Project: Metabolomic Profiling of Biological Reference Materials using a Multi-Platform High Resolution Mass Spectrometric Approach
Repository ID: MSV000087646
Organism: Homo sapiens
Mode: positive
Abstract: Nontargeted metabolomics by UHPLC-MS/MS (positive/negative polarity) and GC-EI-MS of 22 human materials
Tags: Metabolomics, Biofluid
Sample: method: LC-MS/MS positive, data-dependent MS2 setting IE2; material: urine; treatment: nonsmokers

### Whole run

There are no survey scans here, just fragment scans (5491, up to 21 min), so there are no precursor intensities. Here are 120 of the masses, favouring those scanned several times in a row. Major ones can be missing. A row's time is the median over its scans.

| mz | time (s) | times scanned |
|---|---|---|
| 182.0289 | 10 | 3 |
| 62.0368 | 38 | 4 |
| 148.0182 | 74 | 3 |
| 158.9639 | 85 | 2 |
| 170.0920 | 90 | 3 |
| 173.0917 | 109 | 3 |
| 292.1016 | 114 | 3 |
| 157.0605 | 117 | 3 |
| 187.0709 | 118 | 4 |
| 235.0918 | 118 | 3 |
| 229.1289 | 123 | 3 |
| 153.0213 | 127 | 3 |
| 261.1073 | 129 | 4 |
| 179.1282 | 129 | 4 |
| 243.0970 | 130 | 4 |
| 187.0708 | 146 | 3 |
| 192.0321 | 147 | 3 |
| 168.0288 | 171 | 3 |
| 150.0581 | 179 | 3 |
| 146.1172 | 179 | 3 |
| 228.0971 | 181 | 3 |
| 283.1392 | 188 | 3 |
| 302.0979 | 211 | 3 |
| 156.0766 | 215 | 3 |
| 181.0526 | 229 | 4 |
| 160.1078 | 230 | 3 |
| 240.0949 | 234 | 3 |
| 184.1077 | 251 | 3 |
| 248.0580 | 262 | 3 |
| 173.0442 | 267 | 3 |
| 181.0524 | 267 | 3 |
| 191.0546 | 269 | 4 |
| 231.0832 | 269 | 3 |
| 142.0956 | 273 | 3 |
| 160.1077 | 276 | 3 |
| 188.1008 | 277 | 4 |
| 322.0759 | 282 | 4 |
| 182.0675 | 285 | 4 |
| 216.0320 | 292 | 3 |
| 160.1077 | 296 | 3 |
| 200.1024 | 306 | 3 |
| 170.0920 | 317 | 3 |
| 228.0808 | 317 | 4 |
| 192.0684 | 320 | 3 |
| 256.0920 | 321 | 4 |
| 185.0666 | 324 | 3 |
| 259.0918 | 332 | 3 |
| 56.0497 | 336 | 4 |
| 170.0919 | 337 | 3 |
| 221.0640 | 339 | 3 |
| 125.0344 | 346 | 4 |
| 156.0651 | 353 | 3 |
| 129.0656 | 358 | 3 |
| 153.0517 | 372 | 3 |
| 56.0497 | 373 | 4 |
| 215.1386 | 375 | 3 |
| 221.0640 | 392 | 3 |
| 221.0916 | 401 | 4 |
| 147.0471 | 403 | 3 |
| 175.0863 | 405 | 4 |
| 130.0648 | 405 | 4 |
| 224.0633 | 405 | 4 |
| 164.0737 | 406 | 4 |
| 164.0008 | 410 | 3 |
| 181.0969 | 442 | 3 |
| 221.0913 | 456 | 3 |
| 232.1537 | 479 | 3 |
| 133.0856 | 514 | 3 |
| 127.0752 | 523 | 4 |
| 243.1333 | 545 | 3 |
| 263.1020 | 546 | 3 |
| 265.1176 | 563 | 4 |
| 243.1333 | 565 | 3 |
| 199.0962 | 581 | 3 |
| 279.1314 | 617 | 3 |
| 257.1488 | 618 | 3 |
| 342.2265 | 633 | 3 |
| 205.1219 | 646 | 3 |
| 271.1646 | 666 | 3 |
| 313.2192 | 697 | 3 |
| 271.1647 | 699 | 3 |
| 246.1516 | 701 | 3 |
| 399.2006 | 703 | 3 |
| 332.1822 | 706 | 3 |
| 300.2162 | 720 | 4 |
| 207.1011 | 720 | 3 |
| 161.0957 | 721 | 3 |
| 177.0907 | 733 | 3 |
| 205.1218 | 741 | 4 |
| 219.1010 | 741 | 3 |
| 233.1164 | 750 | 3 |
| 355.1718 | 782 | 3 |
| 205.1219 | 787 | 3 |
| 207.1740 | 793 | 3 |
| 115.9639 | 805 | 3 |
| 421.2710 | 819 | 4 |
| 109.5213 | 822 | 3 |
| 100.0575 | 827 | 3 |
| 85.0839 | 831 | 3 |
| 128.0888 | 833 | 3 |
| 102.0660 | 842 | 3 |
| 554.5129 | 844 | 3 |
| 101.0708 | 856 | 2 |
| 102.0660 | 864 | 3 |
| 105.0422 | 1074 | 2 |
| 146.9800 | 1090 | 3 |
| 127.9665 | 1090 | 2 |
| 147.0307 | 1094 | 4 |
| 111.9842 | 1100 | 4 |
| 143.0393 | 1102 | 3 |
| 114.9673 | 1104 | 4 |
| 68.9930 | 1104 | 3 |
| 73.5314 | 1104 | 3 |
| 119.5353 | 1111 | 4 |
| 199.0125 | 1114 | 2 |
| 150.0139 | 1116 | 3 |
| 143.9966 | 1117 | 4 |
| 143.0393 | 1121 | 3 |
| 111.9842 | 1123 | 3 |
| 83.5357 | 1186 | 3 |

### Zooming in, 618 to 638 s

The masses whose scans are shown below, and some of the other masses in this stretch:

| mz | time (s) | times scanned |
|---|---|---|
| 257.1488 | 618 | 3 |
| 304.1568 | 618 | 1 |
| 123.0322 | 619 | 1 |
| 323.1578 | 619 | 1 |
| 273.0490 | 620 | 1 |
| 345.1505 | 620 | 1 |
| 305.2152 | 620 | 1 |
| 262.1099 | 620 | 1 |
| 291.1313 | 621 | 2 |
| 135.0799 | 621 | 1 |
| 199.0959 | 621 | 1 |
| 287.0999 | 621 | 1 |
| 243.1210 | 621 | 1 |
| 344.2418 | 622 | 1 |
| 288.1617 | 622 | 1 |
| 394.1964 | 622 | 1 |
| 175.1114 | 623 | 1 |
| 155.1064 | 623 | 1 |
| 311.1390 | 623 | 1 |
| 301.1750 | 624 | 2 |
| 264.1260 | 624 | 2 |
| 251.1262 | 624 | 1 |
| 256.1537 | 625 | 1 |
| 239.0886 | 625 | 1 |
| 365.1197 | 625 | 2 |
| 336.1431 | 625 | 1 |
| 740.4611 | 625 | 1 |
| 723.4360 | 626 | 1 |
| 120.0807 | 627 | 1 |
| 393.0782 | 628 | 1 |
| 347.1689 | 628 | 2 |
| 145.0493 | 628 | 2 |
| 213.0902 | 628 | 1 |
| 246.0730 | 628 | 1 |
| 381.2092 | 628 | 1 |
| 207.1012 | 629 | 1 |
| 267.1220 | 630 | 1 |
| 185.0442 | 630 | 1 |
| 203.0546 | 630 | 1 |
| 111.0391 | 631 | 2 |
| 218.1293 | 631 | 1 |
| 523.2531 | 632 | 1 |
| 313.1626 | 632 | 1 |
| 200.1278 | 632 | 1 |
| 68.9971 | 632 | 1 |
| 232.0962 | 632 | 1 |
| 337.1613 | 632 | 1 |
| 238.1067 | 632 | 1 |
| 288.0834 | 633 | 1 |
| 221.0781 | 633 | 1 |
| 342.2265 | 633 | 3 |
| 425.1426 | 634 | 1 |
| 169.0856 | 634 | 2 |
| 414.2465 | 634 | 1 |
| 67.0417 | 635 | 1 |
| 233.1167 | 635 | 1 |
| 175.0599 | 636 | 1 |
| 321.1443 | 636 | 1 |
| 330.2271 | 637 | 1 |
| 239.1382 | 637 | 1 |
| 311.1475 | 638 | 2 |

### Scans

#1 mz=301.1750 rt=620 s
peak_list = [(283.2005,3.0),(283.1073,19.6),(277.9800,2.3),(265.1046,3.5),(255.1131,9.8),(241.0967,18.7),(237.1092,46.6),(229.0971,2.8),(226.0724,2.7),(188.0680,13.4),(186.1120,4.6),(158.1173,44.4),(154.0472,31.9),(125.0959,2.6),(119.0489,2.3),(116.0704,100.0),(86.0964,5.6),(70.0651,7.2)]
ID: Likely formula C14H24N2O5 ([M+H]+, ion C14H25N2O5+). Likely class: Carboxylic acids and derivatives.
Assigned peaks: 186.1120 C9H16NO3+ loss of C5H9NO2; 158.1173 C8H16NO2+ loss of C6H9NO3; 116.0704 C5H10NO2+ loss of C9H15NO3; 86.0964 C5H12N+; 70.0651 C4H8N+

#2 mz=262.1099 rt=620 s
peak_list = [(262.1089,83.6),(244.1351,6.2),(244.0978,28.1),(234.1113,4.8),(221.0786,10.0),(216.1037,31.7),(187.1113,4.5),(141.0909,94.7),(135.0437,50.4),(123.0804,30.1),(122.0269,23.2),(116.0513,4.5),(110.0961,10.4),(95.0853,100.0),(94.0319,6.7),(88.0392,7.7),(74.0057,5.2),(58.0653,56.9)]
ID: Likely formula C11H19NO4S ([M+H]+, ion C11H20NO4S+). Likely class: Carboxylic acids and derivatives.
Assigned peaks: 262.1089 precursor; 141.0909 C8H13O2+ loss of C3H7NO2S; 135.0437 C8H7O2+; 123.0804 C8H11O+ loss of C3H9NO3S; 122.0269 C3H8NO2S+ loss of C8H12O2; 110.0961 C7H12N+ loss of C4H8O4S; 95.0853 C7H11+ loss of C4H9NO4S; 94.0319 C2H8NOS+ loss of C9H12O3; 88.0392 C3H6NO2+ loss of C8H14O2S; 74.0057 C2H4NS+ loss of C9H16O4; 58.0653 C3H8N+

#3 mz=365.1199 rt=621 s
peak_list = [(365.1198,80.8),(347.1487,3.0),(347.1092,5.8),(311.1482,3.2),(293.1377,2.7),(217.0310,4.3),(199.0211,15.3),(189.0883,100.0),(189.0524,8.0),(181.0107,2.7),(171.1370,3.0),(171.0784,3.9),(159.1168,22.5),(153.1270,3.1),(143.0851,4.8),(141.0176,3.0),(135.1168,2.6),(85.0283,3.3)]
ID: Mass differences fit C6H8O6 to 189.0883. Formula candidates: C16H22NaO8+, score 0.66. The first would be C16H22O8 as [M+Na]+. If C16H22NaO8+: fragment formulas: 347.1092 C16H20NaO7+, 217.0310 C6H10NaO7+, 199.0211 C6H8NaO6+, 189.0883 C10H14NaO2+, 189.0524 C9H10NaO3+, 159.1168 C12H15+, 143.0851 C11H11+.

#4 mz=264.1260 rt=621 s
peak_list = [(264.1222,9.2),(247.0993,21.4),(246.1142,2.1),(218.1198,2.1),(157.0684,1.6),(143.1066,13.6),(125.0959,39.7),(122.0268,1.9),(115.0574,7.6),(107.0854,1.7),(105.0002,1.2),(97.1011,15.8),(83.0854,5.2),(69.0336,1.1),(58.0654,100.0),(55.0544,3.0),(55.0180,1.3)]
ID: Likely formula C11H21NO4S ([M+H]+, ion C11H22NO4S+). Likely class: Carboxylic acids and derivatives.
Chance of each structure for C11H21NO4S [M+H]+: CCCCCC(CC(=O)O)SCC(N)C(=O)O (in silico), p=0.15; 8-(2-amino-2-carboxyethyl)sulfanyloctanoic acid, NC(CSCCCCCCCC(=O)O)C(=O)O, p=0.04; none of these, p=0.81
Assigned peaks: 247.0993 C11H19O4S+ loss of NH3; 143.1066 C8H15O2+ loss of C3H7NO2S; 125.0959 C8H13O+ loss of C3H9NO3S; 115.0574 C6H11S+ loss of C5H11NO4; 97.1011 C7H13+ loss of C4H9NO4S; 83.0854 C6H11+ loss of C5H11NO4S; 58.0654 C3H8N+

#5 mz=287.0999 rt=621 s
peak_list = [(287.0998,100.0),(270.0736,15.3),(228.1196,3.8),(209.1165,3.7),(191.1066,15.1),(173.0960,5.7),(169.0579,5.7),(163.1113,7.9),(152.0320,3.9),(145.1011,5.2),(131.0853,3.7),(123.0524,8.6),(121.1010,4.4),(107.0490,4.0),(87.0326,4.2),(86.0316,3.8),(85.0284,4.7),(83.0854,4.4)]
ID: Ion formula probably C13H16N2NaO4+. Likely class: Carboxylic acids and derivatives.
Chance of each structure for C13H16N2O4 [M+Na]+: Phenylacetylglutamine, NC(=O)CCC(NC(=O)Cc1ccccc1)C(=O)O, p=0.26; none of these, p=0.74
Assigned peaks: 287.0998 precursor; 270.0736 C13H13NNaO4+ loss of NH3; 191.1066 C12H15O2+ loss of CHN2NaO2; 173.0960 C12H13O+ loss of CH3N2NaO3; 169.0579 C5H10N2NaO3+ loss of C8H6O; 163.1113 C11H15O+ loss of C2HN2NaO3; 152.0320 C5H7NNaO3+ loss of C8H9NO; 145.1011 C11H13+ loss of C2H3N2NaO4; 131.0853 C10H11+ loss of C3H5N2NaO4; 123.0524 C4H8N2NaO+ loss of C9H8O3; 121.1010 C9H13+ loss of C4H3N2NaO4; 107.0490 C7H7O+ loss of C6H9N2NaO3; 85.0284 C4H5O2+; 83.0854 C6H11+

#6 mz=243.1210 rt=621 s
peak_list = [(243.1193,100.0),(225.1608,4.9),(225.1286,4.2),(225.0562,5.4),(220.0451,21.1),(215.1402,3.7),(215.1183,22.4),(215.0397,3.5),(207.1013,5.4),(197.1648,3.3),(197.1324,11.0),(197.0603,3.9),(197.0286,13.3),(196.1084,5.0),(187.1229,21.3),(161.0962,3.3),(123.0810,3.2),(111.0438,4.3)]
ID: Low-mass fragments fit 111.0438 C6H7O2+.

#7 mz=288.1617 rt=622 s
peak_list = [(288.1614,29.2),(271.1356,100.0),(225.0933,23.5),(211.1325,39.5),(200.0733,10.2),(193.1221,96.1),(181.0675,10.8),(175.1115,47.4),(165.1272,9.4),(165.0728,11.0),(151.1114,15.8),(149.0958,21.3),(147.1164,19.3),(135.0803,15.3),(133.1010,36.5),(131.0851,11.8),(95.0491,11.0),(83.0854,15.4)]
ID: Precursor ion composition C14H26NO3S+; no structure assigned.
Assigned peaks: 288.1614 precursor; 271.1356 C14H23O3S+ loss of NH3; 225.0933 C12H17O2S+; 211.1325 C12H19O3+ loss of C2H7NS; 200.0733 C9H14NO2S+ loss of C5H12O; 193.1221 C12H17O2+; 175.1115 C12H15O+; 165.1272 C11H17O+ loss of C3H9NO2S; 151.1114 C10H15O+ loss of C4H11NO2S; 149.0958 C10H13O+; 147.1164 C11H15+; 135.0803 C9H11O+; 133.1010 C10H13+; 131.0851 C10H11+; 95.0491 C6H7O+ loss of C8H19NO2S; 83.0854 C6H11+

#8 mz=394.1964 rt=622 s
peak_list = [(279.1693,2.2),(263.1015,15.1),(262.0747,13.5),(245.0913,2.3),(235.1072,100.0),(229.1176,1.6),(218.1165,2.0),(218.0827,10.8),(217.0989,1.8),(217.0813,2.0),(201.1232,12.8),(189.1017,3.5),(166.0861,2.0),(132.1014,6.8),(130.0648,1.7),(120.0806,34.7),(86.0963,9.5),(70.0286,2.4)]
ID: Tentatively Leu-Phe-Asp, CC(C)CC(N)C(=O)NC(Cc1ccccc1)C(=O)NC(CC(=O)O)C(=O)O or a related isomer (C19H27N3O6, [M+H]+).
Assigned peaks: 263.1015 C13H15N2O4+ loss of C6H13NO2; 235.1072 C12H15N2O3+ loss of C7H13NO3; 201.1232 C9H17N2O3+ loss of C10H11NO3; 132.1014 C6H14NO2+; 120.0806 C8H10N+; 86.0963 C5H12N+

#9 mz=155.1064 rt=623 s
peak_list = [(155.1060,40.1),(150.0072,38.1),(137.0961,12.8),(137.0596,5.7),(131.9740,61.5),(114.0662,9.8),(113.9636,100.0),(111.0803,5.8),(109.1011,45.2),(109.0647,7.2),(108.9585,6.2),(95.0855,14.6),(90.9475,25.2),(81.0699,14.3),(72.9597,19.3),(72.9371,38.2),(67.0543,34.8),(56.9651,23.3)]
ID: Likely formula C9H14O2 ([M+H]+, ion C9H15O2+). Some main peaks are unassigned, so the spectrum may be mixed.

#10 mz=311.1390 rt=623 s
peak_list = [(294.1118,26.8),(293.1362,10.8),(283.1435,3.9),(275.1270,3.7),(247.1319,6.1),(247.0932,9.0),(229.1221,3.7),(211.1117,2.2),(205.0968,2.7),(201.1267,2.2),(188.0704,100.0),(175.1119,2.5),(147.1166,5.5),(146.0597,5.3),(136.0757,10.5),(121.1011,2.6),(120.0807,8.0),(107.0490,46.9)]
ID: Mass differences fit NH3 to 294.1118. Formula candidates: C18H19N2O3+, score 0.89. If C18H19N2O3+: peaks explained: 294.1118 C18H16NO3+, 188.0704 C11H10NO2+, 147.1166 C11H15+, 146.0597 C9H8NO+, 136.0757 C8H10NO+, 120.0807 C8H10N+, 107.0490 C7H7O+. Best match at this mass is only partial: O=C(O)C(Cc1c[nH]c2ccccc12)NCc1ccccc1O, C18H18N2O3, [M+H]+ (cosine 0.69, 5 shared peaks).

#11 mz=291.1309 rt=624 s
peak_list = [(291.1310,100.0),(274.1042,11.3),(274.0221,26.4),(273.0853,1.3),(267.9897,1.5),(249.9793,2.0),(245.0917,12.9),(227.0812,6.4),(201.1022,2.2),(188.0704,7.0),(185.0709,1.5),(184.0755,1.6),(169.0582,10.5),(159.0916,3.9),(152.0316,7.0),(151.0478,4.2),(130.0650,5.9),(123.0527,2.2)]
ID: Likely formula C13H20N2O4 ([M+Na]+, ion C13H20N2NaO4+). Likely class: Carboxylic acids and derivatives.
Assigned peaks: 291.1310 precursor; 274.1042 C13H17NNaO4+ loss of NH3; 201.1022 C12H13N2O+; 188.0704 C11H10NO2+; 185.0709 C11H9N2O+; 184.0755 C12H10NO+; 169.0582 C5H10N2NaO3+ loss of C8H10O; 159.0916 C10H11N2+; 152.0316 C5H7NNaO3+ loss of C8H13NO; 151.0478 C5H8N2NaO2+ loss of C8H12O2; 130.0650 C9H8N+; 123.0527 C4H8N2NaO+ loss of C9H12O3

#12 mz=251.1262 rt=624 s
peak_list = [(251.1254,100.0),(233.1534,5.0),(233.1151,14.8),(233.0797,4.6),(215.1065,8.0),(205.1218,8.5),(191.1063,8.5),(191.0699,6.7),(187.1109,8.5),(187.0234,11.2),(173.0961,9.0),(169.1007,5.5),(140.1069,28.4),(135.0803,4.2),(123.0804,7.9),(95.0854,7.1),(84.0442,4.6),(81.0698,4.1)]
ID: Mass differences fit H2O to 233.1151, CH2O2 to 205.1218, C2H4O2 to 191.1063, CH2O2 + H2O to 187.1109. Low-mass fragments fit 140.1069 C8H14NO+, 135.0803 C9H11O+, 123.0804 C8H11O+, 95.0854 C7H11+, 84.0442 C4H6NO+, 81.0698 C6H9+.

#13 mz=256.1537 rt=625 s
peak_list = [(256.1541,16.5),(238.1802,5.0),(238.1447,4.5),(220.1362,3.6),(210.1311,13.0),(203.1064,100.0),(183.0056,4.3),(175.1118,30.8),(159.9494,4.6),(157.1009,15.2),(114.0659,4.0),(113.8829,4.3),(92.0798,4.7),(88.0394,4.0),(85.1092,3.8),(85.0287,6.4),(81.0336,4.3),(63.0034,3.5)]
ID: Likely formula C13H18O4 ([M+NH4]+, ion C13H22NO4+).
Assigned peaks: 256.1541 precursor; 203.1064 C13H15O2+ loss of 2 H2O + NH3; 175.1118 C12H15O+; 157.1009 C12H13+; 85.0287 C4H5O2+ loss of C9H17NO2; 81.0336 C5H5O+ loss of C8H17NO3

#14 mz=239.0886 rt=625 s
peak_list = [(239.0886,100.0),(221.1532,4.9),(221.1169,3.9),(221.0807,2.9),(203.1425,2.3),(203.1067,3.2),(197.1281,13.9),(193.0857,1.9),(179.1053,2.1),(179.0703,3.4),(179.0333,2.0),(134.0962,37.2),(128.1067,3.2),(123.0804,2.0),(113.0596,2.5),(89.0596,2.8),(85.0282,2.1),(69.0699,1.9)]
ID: Ion formula probably C10H16NaO5+. This ion alone may not settle the call.

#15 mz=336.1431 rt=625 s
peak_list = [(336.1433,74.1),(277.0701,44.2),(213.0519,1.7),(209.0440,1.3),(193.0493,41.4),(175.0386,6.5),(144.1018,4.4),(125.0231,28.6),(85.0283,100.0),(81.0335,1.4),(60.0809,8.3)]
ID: The ion is C17H22NO6+.
Assigned peaks: 336.1433 precursor; 277.0701 C14H13O6+ loss of C3H9N; 193.0493 C10H9O4+ loss of C7H13NO2; 175.0386 C10H7O3+ loss of C7H15NO3; 144.1018 C7H14NO2+ loss of C10H8O4; 125.0231 C6H5O3+; 85.0283 C4H5O2+; 60.0809 C3H10N+

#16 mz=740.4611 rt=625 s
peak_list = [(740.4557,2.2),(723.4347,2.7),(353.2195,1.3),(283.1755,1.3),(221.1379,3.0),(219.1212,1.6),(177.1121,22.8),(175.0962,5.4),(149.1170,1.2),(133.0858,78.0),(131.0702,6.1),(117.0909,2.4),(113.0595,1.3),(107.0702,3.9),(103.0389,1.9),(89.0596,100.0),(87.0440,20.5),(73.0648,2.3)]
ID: Likely HO-PEG16-OH, OCCOCCOCCOCCOCCOCCOCCOCCOCCOCCOCCOCCOCCOCCOCCOCCO (C32H66O17, [M+NH4]+). Likely class: Organooxygen compounds.
Chance of each structure for C32H66O17 [M+NH4]+: HO-PEG16-OH, OCCOCCOCCOCCOCCOCCOCCOCCOCCOCCOCCOCCOCCOCCOCCOCCO, p=0.83; none of these, p=0.17
Assigned peaks: 740.4557 precursor; 177.1121 C8H17O4+; 175.0962 C8H15O4+; 133.0858 C6H13O3+; 131.0702 C6H11O3+; 89.0596 C4H9O2+; 87.0440 C4H7O2+

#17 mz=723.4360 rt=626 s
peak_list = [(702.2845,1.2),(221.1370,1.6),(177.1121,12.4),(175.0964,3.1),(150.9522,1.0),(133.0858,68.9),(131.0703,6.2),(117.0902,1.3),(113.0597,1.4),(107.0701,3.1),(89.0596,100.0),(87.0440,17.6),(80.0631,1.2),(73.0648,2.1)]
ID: Elutes with scan 16, and together they fit one molecule, C32H66O17, as [M+NH4]+ there and [M+H]+ here. C32H66O17, seen as [M+H]+; assigned to HO-PEG16-OH, OCCOCCOCCOCCOCCOCCOCCOCCOCCOCCOCCOCCOCCOCCOCCOCCO. Likely class: Organooxygen compounds.
Chance of each structure for C32H66O17 [M+H]+: HO-PEG16-OH, OCCOCCOCCOCCOCCOCCOCCOCCOCCOCCOCCOCCOCCOCCOCCOCCO, p=0.95; none of these, p=0.05
Assigned peaks: 177.1121 C8H17O4+; 133.0858 C6H13O3+; 131.0703 C6H11O3+; 89.0596 C4H9O2+; 87.0440 C4H7O2+

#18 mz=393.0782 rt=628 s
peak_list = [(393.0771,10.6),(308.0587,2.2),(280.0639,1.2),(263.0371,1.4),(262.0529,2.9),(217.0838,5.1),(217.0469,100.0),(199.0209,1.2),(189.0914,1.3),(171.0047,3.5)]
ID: Likely formula C16H18O10 ([M+Na]+, ion C16H18NaO10+). Likely class: Organooxygen compounds.
Chance of each structure for C16H18O10 [M+Na]+: CCOC(=O)c1ccccc1C(=O)OC1OC(C(=O)O)C(O)C(O)C1O, p=0.49; none of these, p=0.51
Assigned peaks: 393.0771 precursor; 217.0838 C11H14NaO3+ loss of C5H4O7; 217.0469 C10H10NaO4+ loss of C6H8O6

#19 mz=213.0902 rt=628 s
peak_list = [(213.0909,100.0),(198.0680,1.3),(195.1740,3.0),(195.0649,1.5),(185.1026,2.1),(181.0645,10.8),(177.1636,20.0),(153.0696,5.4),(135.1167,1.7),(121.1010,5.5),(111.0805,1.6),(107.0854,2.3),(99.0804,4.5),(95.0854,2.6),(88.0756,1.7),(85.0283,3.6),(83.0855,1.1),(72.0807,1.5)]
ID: Ion formula probably C14H13O2+. The call may need more than this one scan.

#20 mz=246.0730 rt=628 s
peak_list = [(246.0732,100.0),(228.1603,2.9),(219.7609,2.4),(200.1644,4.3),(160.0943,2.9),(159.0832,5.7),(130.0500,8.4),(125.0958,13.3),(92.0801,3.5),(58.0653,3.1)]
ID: Low-mass fragments fit 130.0500 C5H8NO3+, 58.0653 C3H8N+.

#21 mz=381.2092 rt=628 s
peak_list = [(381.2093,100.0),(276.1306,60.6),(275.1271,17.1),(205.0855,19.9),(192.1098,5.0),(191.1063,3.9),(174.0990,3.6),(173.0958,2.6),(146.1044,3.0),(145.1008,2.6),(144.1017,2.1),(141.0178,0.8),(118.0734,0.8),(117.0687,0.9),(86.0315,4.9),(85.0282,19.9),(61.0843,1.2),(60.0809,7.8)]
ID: Ion formula probably C20H30NO6+. What was isolated is the M+1 isotope of that ion.

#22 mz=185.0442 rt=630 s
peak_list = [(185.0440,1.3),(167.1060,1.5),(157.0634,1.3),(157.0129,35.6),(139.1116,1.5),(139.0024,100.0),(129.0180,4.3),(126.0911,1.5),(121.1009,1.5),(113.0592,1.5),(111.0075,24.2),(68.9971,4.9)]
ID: The ion is C8H9O5+.
Chance of each structure: 3-ethoxycarbonylpent-2-enedioic acid, CCOC(=O)C(=CC(=O)O)CC(=O)O as [M+H-H2O]+, p=0.25; ethyl 2-(2,5-dioxofuran-3-yl)acetate, CCOC(=O)CC1=CC(=O)OC1=O as [M+H]+, p=0.18; Ethyl aconitate, CCOC(=O)C=C(CC(=O)O)C(=O)O as [M+H-H2O]+, p=0.13; ethyl (2E)-2-(4-hydroxy-5-oxofuran-2-ylidene)acetate, CCOC(=O)C=C1C=C(O)C(=O)O1 as [M+H]+, p=0.04; none of these, p=0.40
Assigned peaks: 185.0440 precursor; 157.0129 C6H5O5+ loss of C2H4; 129.0180 C5H5O4+ loss of C3H4O; 111.0075 C5H3O3+ loss of C3H6O2; 68.9971 C3HO2+ loss of C5H8O3

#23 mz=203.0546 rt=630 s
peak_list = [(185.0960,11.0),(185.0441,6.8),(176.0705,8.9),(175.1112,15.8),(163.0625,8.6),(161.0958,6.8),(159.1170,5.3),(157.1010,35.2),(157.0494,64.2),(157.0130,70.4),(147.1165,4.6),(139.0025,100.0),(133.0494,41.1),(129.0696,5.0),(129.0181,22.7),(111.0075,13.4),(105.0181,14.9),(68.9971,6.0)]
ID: Likely formula C8H10O6 ([M+H]+, ion C8H11O6+).
Chance of each structure for C8H10O6 [M+H]+: Ethyl aconitate, CCOC(=O)C=C(CC(=O)O)C(=O)O, p=0.24; 3-ethoxycarbonylpent-2-enedioic acid, CCOC(=O)C(=CC(=O)O)CC(=O)O, p=0.05; CCOC(=O)CC(=O)CC(=O)C(=O)O (in silico), p=0.05; 2-(3-ethoxy-3-oxopropylidene)propanedioic acid, CCOC(=O)CC=C(C(=O)O)C(=O)O, p=0.03; none of these, p=0.63
Assigned peaks: 185.0441 C8H9O5+ loss of H2O; 157.0494 C7H9O4+ loss of CH2O2; 157.0130 C6H5O5+ loss of C2H6O; 133.0494 C5H9O4+ loss of C3H2O2; 129.0181 C5H5O4+ loss of C3H6O2; 111.0075 C5H3O3+ loss of C3H8O3; 105.0181 C3H5O4+ loss of C5H6O2; 68.9971 C3HO2+ loss of C5H10O4

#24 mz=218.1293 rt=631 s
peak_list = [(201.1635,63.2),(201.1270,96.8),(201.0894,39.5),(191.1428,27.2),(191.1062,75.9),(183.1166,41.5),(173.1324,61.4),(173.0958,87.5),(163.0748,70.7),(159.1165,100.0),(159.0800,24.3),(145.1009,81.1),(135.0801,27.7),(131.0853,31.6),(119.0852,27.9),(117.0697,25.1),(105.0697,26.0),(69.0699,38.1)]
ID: Low-mass fragments fit 173.1324 C13H17+, 159.1165 C12H15+, 145.1009 C11H13+, 135.0801 C9H11O+, 131.0853 C10H11+, 119.0852 C9H11+, 117.0697 C9H9+, 105.0697 C8H9+, 69.0699 C5H9+.

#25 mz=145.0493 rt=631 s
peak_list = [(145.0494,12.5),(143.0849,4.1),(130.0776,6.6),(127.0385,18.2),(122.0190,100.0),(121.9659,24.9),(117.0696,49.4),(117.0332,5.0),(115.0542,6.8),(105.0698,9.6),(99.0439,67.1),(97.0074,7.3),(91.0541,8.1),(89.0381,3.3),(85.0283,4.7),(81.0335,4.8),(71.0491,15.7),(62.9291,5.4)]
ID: The ion is C6H9O4+.

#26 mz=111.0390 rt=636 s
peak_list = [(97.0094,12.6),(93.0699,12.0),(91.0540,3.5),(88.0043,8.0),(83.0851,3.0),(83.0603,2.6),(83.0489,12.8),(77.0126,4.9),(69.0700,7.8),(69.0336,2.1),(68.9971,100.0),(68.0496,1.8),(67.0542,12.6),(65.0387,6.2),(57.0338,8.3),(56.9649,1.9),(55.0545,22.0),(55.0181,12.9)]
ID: Unknown.

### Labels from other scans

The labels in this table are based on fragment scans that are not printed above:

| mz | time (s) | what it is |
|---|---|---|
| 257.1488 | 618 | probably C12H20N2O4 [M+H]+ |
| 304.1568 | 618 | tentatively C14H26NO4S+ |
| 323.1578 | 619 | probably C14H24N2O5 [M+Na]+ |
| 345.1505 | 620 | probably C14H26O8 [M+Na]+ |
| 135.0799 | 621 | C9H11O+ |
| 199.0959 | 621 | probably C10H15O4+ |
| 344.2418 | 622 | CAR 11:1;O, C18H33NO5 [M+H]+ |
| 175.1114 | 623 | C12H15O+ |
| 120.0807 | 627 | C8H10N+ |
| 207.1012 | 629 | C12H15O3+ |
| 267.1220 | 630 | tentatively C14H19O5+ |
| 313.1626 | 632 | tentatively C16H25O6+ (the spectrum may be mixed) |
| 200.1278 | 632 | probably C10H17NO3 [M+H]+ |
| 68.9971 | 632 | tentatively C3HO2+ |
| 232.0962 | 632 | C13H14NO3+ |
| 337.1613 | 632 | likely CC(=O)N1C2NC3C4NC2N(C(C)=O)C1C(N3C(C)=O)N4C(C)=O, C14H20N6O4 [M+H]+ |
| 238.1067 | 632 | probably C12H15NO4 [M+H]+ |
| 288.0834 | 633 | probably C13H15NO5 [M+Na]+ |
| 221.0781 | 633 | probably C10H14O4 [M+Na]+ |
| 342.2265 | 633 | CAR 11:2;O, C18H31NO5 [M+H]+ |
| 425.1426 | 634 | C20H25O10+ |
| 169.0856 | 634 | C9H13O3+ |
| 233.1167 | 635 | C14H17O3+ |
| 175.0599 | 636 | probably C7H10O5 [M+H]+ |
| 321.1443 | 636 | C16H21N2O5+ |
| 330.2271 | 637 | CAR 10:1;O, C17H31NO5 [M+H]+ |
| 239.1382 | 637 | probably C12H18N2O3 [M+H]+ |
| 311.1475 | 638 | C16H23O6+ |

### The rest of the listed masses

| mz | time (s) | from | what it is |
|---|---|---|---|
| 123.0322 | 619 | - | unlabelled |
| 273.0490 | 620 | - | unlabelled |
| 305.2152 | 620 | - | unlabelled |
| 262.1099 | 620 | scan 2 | probably C11H19NO4S [M+H]+ |
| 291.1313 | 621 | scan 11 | probably C13H20N2O4 [M+Na]+ |
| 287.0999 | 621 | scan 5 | tentatively C13H16N2NaO4+ |
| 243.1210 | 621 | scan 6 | unlabelled |
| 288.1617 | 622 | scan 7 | C14H26NO3S+ |
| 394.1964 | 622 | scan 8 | tentatively Leu-Phe-Asp or an isomer, C19H27N3O6 [M+H]+ |
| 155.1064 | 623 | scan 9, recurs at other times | probably C9H14O2 [M+H]+ (the spectrum may be mixed) (perhaps background, or a peak's tail) |
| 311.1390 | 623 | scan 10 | unlabelled |
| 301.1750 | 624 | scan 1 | probably C14H24N2O5 [M+H]+ |
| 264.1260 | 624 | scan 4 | probably C11H21NO4S [M+H]+ |
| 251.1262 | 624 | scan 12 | unlabelled |
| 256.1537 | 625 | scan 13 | probably C13H18O4 [M+NH4]+ |
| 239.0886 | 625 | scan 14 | tentatively C10H16NaO5+ |
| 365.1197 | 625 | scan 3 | unlabelled |
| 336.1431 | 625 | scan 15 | C17H22NO6+ |
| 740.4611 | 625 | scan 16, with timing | probably [M+NH4]+ of the molecule that gives 723.4360 (HO-PEG16-OH), usually a lab contaminant |
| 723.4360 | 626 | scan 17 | HO-PEG16-OH, C32H66O17 [M+H]+, usually a lab contaminant |
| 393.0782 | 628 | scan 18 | probably C16H18O10 [M+Na]+ |
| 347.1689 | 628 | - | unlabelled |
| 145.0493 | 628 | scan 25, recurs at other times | probably C6H9O4+ (perhaps background, or a peak's tail) |
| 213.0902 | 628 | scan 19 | tentatively C14H13O2+ |
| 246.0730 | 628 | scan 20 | unlabelled |
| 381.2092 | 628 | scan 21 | perhaps an isotope peak of C20H30NO6+ |
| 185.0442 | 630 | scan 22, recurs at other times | C8H9O5+ (perhaps background, or a peak's tail) |
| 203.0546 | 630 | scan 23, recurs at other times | probably C8H10O6 [M+H]+ (perhaps background, or a peak's tail) |
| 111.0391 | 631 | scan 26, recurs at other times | unlabelled (perhaps background, or a peak's tail) |
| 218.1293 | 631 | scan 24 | unlabelled |
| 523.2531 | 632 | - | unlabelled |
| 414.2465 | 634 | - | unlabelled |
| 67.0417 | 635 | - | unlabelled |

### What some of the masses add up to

- At 626 s, 2 masses probably come from one molecule, HO-PEG16-OH (C32H66O17), usually a lab contaminant: 723.4360 [M+H]+ and 740.4611 [M+NH4]+.